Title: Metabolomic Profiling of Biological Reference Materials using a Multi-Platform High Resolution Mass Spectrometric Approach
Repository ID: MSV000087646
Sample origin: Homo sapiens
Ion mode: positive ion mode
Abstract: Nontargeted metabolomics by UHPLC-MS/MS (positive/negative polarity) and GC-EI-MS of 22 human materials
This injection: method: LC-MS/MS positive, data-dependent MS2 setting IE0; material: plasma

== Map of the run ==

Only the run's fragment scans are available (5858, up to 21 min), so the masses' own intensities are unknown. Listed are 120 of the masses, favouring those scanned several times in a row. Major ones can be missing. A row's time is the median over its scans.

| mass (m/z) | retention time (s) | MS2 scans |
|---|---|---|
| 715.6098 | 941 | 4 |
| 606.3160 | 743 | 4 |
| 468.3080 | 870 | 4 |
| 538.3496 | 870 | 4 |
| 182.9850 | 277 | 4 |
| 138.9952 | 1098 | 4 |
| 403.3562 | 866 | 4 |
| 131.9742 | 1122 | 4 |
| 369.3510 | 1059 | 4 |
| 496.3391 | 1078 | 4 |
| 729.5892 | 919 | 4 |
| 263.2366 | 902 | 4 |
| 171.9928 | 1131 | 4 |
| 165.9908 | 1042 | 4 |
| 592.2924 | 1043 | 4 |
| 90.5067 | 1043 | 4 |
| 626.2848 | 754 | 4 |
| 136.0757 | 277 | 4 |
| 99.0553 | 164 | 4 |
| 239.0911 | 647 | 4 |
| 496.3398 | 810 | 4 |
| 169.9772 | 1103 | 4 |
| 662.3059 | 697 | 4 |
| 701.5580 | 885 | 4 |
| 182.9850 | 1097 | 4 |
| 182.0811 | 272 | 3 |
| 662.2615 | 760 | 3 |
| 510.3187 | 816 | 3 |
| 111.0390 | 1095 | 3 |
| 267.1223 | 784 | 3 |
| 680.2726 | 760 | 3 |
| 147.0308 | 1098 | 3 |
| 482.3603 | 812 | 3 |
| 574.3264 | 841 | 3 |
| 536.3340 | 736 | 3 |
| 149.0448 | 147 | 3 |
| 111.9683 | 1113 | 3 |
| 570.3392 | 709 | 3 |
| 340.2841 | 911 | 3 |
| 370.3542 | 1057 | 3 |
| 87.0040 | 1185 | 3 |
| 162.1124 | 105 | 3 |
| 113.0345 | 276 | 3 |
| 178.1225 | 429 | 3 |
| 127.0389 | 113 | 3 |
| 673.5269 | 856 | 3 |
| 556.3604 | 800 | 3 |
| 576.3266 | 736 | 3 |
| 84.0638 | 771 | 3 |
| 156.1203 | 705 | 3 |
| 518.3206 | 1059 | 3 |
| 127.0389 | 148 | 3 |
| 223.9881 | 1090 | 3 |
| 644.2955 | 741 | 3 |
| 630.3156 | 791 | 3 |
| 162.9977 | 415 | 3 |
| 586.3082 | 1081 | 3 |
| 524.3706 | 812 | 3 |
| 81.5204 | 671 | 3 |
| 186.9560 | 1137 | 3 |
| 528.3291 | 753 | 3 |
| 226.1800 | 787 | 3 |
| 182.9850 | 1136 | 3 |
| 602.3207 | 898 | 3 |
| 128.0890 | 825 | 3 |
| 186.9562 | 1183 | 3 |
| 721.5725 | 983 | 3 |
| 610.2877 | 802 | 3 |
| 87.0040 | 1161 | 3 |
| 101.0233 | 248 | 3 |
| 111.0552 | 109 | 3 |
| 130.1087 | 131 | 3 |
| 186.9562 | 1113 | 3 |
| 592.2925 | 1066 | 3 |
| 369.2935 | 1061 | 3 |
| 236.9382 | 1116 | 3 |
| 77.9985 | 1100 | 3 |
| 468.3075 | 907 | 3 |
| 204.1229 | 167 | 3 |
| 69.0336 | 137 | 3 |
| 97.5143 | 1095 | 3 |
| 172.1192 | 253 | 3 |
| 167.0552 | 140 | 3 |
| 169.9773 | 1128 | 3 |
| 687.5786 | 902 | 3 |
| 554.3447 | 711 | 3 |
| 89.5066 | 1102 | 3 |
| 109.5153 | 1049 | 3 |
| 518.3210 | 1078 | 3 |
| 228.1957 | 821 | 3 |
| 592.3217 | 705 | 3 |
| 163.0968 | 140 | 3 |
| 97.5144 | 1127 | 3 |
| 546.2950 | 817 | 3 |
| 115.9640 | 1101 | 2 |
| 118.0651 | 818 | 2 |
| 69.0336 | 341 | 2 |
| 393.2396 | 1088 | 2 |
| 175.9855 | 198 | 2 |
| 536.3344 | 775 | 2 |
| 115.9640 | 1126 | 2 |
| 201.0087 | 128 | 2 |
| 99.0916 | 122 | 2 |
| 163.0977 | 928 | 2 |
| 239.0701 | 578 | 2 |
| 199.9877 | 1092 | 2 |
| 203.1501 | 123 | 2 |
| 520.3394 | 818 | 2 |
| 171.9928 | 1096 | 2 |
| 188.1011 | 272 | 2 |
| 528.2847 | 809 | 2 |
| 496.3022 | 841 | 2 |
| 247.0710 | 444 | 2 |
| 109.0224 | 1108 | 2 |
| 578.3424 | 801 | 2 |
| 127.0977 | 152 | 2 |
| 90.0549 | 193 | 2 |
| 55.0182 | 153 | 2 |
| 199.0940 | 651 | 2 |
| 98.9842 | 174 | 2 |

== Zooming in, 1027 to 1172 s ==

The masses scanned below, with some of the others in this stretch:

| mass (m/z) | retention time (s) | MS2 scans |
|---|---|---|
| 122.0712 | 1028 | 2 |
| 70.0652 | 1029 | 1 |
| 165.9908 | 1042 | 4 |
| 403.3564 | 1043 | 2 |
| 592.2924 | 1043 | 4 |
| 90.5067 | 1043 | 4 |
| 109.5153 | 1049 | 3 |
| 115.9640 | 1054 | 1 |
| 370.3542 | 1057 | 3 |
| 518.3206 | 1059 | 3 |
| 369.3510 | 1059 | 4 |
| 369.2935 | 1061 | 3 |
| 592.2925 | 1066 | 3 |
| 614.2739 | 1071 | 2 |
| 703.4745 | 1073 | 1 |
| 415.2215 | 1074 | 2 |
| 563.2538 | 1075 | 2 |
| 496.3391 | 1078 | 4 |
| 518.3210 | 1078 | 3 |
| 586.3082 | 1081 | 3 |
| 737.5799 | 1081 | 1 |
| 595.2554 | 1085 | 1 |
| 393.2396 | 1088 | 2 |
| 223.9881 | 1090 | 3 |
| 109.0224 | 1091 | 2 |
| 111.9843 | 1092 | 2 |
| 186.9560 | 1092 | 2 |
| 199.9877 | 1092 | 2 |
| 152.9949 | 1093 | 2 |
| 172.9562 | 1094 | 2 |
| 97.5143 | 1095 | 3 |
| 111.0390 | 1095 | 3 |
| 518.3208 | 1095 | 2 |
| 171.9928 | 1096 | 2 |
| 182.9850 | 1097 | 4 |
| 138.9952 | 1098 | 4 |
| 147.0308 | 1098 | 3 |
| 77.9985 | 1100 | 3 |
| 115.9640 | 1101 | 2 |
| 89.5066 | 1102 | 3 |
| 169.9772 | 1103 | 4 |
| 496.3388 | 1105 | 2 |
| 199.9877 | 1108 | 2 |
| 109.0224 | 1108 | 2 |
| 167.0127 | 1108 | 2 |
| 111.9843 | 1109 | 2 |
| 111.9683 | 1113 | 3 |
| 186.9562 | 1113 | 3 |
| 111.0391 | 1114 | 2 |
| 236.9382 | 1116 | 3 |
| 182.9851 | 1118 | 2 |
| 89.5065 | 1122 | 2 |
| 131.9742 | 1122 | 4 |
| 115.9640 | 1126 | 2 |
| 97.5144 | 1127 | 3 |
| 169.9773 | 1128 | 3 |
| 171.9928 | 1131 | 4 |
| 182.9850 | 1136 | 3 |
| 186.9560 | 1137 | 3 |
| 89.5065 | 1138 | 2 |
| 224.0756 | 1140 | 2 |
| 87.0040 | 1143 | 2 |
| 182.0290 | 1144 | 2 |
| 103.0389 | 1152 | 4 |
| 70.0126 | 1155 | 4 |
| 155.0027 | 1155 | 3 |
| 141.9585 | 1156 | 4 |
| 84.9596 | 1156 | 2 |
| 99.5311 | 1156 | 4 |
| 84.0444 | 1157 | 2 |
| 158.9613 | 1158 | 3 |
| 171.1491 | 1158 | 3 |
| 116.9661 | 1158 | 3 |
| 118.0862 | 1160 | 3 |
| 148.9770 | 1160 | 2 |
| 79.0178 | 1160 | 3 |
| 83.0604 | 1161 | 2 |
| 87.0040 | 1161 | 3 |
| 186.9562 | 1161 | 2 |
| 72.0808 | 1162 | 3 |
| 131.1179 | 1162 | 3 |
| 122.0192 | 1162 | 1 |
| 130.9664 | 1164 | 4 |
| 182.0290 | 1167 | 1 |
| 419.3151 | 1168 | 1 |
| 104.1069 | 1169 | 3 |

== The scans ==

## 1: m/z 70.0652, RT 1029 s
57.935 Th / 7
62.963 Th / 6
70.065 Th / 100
The ion is C4H8N+. Possibly formed in the source.

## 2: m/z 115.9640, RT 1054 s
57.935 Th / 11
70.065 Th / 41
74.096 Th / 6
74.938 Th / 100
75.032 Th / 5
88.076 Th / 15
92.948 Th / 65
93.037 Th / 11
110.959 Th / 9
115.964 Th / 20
Reads as inorganic or metal-containing ion. Estimated probability 0.80.

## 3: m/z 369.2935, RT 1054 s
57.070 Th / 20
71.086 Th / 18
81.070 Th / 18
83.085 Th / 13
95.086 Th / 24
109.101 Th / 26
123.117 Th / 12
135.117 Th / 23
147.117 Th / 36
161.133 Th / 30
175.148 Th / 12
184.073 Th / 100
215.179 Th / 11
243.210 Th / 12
By mass alone: 161.133 C12H17+, 147.117 C11H15+, 135.117 C10H15+, 123.117 C9H15+, 109.101 C8H13+, 95.086 C7H11+, 83.085 C6H11+, 81.070 C6H9+, 71.086 C5H11+, 57.070 C4H9+. No formula scored well. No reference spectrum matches.

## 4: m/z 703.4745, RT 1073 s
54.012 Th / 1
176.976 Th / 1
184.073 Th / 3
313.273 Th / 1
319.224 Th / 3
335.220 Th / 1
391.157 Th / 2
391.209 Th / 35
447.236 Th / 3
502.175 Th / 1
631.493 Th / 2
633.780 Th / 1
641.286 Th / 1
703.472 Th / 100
Tentative composition C39H68NaO9+. Estimated probability 0.65.
Candidates for C39H68O9 [M+Na]+, with the chance of each: CCCCCCCCCCCCCCCC(=O)OCC(CO)OC(=O)CCCC=CCC1C2CC(OO2)C1C=CC(CCCCC)OO (in silico) 0.12; something else 0.88
Assigned peaks: 319.224 = C18H32NaO3+; 335.220 = C18H32NaO4+; 391.209 = C20H32NaO6+; 447.236 = C23H36NaO7+; 703.472 = precursor

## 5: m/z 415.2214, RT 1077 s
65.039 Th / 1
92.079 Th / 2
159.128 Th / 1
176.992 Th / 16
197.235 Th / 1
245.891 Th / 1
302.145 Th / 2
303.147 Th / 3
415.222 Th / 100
Ion C19H37NaO6P+, likely [M+Na]+ of C19H37O6P; structure open. Estimated probability 0.70. Class: Glycerophospholipids.
Candidates for C19H37O6P [M+Na]+, with the chance of each: CPA(16:0/0:0), CCCCCCCCCCCCCCCC(=O)OCC1COP(=O)(O)O1 0.39; something else 0.61
Assigned peaks: 65.039 = C5H5+; 176.992 = C3H7NaO5P+; 415.222 = precursor

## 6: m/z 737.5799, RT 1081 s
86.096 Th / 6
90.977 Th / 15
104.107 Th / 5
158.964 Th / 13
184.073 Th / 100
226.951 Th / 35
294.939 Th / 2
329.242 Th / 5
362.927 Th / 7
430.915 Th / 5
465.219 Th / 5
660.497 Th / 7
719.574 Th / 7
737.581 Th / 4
By mass alone: 104.107 C5H14NO+, 86.096 C5H12N+. No formula scored well. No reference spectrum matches.

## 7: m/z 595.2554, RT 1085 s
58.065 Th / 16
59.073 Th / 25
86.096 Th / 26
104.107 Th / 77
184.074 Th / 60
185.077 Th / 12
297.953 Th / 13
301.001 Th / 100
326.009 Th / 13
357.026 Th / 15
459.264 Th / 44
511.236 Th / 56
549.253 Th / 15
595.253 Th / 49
By mass alone: 104.107 C5H14NO+, 86.096 C5H12N+, 58.065 C3H8N+. No formula scored well. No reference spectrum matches.

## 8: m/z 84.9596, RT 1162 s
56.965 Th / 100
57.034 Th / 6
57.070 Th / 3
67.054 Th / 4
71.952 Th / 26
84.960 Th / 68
Neutral losses: CO to 56.965. No formula scored well. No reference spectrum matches.

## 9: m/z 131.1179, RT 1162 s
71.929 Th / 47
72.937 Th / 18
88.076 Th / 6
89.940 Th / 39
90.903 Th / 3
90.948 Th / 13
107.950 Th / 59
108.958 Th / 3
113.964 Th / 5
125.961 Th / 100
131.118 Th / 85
The ion is C6H15N2O+. Much of the strong signal is not assigned to this ion.

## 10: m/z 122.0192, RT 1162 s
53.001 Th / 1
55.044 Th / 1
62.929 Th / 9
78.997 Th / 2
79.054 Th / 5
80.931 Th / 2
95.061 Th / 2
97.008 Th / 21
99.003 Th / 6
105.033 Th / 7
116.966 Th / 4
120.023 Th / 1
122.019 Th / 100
No formula scored well. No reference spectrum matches.

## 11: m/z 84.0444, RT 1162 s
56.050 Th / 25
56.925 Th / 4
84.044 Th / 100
Ion C4H6NO+, likely [M+H]+ of C4H5NO; structure open. This scan alone may not settle the call. Estimated probability 0.76.
Assigned peaks: 56.050 = C3H6N+ loss of CO; 84.044 = precursor

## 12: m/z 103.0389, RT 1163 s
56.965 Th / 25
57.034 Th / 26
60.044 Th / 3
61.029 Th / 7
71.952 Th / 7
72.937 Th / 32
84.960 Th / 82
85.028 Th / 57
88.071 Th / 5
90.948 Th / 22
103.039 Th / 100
Ion C4H7O3+, likely [M+H]+ of C4H6O3; structure open.

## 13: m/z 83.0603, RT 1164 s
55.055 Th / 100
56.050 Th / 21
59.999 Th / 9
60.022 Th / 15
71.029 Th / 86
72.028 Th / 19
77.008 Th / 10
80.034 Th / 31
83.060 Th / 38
Ion C4H7N2+, likely [M+H]+ of C4H6N2; structure open.

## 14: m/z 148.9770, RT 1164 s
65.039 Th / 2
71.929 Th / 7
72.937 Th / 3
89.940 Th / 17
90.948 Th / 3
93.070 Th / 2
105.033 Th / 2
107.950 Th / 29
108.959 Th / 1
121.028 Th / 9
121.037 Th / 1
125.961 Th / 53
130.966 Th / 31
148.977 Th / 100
Reads as inorganic or metal-containing ion. Estimated probability 0.80.

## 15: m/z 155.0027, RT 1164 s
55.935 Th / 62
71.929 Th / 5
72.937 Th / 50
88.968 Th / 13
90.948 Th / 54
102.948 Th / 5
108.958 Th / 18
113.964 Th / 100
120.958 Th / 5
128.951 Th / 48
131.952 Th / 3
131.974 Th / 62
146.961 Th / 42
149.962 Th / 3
Reads as inorganic or metal-containing ion. Estimated probability 0.80.

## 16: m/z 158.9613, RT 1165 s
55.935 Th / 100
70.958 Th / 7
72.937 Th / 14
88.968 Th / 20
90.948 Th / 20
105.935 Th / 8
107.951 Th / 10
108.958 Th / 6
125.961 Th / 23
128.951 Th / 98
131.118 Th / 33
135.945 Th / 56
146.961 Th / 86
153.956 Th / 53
Reads as inorganic or metal-containing ion. Estimated probability 0.80.

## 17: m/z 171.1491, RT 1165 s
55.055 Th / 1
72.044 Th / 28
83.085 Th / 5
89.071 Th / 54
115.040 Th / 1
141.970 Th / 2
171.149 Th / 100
Ion C9H19N2O+, likely [M+H]+ of C9H18N2O; structure open. Estimated probability 0.90.
Candidates for C9H18N2O [M+H]+, with the chance of each: 3-Cyclohexyl-1,1-dimethylurea, CN(C)C(=O)NC1CCCCC1 0.28; something else 0.72
Assigned peaks: 72.044 = C3H6NO+ loss of C6H13N; 83.085 = C6H11+ loss of C3H8N2O; 89.071 = C3H9N2O+ loss of C6H10; 171.149 = precursor

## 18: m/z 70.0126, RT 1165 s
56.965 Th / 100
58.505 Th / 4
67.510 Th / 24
Reads as inorganic or metal-containing ion. This scan alone may not settle the call. Estimated probability 0.78.

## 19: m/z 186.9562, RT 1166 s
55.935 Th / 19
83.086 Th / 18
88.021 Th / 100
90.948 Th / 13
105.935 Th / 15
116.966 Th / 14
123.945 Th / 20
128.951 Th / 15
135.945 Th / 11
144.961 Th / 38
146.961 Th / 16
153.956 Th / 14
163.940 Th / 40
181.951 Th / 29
Reads as inorganic or metal-containing ion. Estimated probability 0.80.

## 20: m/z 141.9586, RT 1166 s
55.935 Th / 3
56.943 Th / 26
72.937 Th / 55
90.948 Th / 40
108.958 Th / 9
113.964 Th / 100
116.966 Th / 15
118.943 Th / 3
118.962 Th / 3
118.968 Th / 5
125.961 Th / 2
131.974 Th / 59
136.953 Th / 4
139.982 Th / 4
Reads as inorganic or metal-containing ion. Estimated probability 0.80.

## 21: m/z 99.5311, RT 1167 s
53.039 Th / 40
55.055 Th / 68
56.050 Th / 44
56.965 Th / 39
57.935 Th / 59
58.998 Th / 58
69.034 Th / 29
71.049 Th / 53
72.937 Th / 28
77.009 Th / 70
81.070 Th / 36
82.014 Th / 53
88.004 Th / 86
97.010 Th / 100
No formula scored well. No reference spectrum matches.

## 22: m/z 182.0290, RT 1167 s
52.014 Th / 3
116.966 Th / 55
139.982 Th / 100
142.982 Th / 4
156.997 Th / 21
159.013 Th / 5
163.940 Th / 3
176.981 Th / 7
Reads as inorganic or metal-containing ion. Estimated probability 0.80.

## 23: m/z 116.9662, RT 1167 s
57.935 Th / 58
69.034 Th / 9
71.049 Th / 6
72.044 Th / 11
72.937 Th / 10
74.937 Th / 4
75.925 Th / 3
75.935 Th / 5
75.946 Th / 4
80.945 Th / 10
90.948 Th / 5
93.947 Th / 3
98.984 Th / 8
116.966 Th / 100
Reads as inorganic or metal-containing ion. Estimated probability 0.80.

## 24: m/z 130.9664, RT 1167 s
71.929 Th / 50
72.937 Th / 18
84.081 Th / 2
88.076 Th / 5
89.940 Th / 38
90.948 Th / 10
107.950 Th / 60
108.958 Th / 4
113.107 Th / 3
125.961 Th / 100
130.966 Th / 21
Reads as inorganic or metal-containing ion. Estimated probability 0.80.

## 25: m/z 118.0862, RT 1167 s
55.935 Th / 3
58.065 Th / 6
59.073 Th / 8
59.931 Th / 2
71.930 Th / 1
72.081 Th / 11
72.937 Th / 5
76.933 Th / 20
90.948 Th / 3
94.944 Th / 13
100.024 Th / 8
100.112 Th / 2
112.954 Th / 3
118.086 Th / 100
The ion is C5H12NO2+.

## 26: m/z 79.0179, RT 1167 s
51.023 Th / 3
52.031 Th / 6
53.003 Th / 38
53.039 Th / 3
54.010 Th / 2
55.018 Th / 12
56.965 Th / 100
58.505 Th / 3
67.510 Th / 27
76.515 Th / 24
The ion is C5H3O+. Possibly formed in the source. Much of the strong signal is not assigned to this ion.

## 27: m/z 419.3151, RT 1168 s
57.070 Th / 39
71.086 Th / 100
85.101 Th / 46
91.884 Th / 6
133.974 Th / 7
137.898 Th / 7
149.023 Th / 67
Ion C26H43O4+, likely [M+H]+ of C26H42O4; structure open. Estimated probability 0.97. Class: Benzene and substituted derivatives.
Assigned peaks: 57.070 = C4H9+; 71.086 = C5H11+; 85.101 = C6H13+; 149.023 = C8H5O3+

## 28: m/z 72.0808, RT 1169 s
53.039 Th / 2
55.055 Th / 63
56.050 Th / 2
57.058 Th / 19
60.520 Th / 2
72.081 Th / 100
The ion is C4H10N+. Estimated probability 1.00.
Assigned peaks: 55.055 = C4H7+ loss of NH3; 72.081 = precursor

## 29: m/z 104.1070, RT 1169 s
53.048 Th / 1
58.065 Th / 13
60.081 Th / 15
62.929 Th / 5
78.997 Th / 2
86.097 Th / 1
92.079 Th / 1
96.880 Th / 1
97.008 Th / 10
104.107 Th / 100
Tentatively Choline, C[N+](C)(C)CCO or a related isomer (C5H14NO, [M]+). Estimated probability 0.68. Class: Organonitrogen compounds.
Candidates for C5H14NO [M]+, with the chance of each: Choline, C[N+](C)(C)CCO 0.46; something else 0.54
Assigned peaks: 58.065 = C3H8N+ loss of C2H6O; 60.081 = C3H10N+ loss of C2H4O; 86.097 = C5H12N+ loss of H2O; 104.107 = precursor

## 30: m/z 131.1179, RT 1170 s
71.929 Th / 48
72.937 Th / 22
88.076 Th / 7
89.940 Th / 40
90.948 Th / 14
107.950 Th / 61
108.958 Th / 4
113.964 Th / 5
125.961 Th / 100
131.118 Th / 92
The ion is C6H15N2O+. Much of the strong signal is not assigned to this ion.

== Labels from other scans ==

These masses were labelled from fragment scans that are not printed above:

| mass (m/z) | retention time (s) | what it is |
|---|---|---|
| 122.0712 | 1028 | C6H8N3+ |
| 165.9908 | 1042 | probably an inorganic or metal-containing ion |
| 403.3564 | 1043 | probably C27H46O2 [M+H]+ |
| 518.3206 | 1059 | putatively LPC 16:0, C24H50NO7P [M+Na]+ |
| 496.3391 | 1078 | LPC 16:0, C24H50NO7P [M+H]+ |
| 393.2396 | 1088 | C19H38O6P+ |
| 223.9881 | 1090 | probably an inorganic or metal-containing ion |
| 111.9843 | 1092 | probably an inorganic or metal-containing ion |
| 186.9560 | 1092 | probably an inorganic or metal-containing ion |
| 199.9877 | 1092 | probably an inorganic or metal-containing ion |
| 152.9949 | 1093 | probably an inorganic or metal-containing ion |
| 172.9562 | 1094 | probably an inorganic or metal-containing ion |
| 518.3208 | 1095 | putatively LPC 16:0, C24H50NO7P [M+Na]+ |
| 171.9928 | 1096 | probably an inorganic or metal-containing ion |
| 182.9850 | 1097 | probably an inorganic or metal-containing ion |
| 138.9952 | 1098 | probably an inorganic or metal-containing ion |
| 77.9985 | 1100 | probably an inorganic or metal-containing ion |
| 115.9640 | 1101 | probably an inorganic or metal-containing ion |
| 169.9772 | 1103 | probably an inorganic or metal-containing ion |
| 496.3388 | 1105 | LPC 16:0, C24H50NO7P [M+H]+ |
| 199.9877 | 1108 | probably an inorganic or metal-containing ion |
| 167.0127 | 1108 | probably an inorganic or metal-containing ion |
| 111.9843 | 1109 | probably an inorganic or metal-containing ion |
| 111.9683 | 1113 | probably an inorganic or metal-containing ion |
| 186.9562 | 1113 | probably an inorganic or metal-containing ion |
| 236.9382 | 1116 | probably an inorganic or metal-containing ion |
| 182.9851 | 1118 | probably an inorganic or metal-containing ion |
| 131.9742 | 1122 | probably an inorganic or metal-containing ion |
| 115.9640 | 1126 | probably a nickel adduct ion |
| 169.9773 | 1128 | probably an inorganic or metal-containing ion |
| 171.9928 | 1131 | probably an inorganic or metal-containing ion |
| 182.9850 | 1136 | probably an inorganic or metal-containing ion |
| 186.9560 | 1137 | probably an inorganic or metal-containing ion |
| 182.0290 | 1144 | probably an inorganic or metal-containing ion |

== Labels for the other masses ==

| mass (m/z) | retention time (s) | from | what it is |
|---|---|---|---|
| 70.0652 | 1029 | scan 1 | probably C4H8N+ |
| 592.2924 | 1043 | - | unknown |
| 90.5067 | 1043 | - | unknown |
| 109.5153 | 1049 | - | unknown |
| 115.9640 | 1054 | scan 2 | probably an inorganic or metal-containing ion |
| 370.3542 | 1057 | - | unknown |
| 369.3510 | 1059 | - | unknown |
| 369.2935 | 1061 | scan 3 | unknown |
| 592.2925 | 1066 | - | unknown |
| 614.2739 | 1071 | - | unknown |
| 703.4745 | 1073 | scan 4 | tentatively C39H68NaO9+ |
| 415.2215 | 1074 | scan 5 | probably C19H37O6P [M+Na]+ |
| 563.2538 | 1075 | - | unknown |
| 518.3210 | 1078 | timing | probably [M+Na]+ of the molecule that gives 496.3391 (LPC 16:0) |
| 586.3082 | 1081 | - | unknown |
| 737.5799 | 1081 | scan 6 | unknown |
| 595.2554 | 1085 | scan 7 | unknown |
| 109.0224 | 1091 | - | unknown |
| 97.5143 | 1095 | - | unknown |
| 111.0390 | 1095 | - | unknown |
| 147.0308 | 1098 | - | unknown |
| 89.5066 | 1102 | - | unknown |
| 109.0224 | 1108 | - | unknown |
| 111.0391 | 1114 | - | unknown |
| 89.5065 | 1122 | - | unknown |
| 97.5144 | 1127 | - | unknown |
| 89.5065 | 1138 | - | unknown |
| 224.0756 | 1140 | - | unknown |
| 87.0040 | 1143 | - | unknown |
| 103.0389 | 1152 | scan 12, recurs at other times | probably C4H6O3 [M+H]+ (perhaps background, or a peak's tail) |
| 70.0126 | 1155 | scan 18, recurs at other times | probably an inorganic or metal-containing ion (perhaps background, or a peak's tail) |
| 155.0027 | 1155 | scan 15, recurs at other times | probably an inorganic or metal-containing ion (perhaps background, or a peak's tail) |
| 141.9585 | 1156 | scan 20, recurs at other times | probably an inorganic or metal-containing ion (perhaps background, or a peak's tail) |
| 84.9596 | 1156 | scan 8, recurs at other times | unknown (perhaps background, or a peak's tail) |
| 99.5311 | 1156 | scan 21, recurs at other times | unknown (perhaps background, or a peak's tail) |
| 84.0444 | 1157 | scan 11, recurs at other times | probably C4H5NO [M+H]+ (perhaps background, or a peak's tail) |
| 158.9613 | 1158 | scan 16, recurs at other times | probably an inorganic or metal-containing ion (perhaps background, or a peak's tail) |
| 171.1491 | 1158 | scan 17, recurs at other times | probably C9H18N2O [M+H]+ (perhaps background, or a peak's tail) |
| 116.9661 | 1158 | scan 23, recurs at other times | probably an inorganic or metal-containing ion (perhaps background, or a peak's tail) |
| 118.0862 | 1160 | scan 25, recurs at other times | probably C5H12NO2+ (perhaps background, or a peak's tail) |
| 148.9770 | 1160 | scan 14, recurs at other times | probably an inorganic or metal-containing ion (perhaps background, or a peak's tail) |
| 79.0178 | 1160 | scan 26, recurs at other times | probably C5H3O+ (the spectrum may be mixed) (perhaps background, or a peak's tail) |
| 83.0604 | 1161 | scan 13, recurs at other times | probably C4H6N2 [M+H]+ (perhaps background, or a peak's tail) |
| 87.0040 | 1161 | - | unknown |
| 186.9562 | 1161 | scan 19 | probably an inorganic or metal-containing ion |
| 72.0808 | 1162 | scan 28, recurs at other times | C4H10N+ (perhaps background, or a peak's tail) |
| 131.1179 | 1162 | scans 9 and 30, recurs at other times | probably C6H15N2O+ (the spectrum may be mixed) (perhaps background, or a peak's tail) |
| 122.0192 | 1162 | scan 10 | unknown |
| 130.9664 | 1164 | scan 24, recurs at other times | probably an inorganic or metal-containing ion (perhaps background, or a peak's tail) |
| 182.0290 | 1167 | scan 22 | probably an inorganic or metal-containing ion |
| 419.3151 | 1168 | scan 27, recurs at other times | probably C26H42O4 [M+H]+ (perhaps background, or a peak's tail) |
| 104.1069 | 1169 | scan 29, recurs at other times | tentatively Choline or an isomer, C5H14NO [M]+ (perhaps background, or a peak's tail) |

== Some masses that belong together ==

- At 1078 s, 2 masses probably come from one molecule, LPC 16:0 (C24H50NO7P): 496.3391 [M+H]+ and 518.3210 [M+Na]+.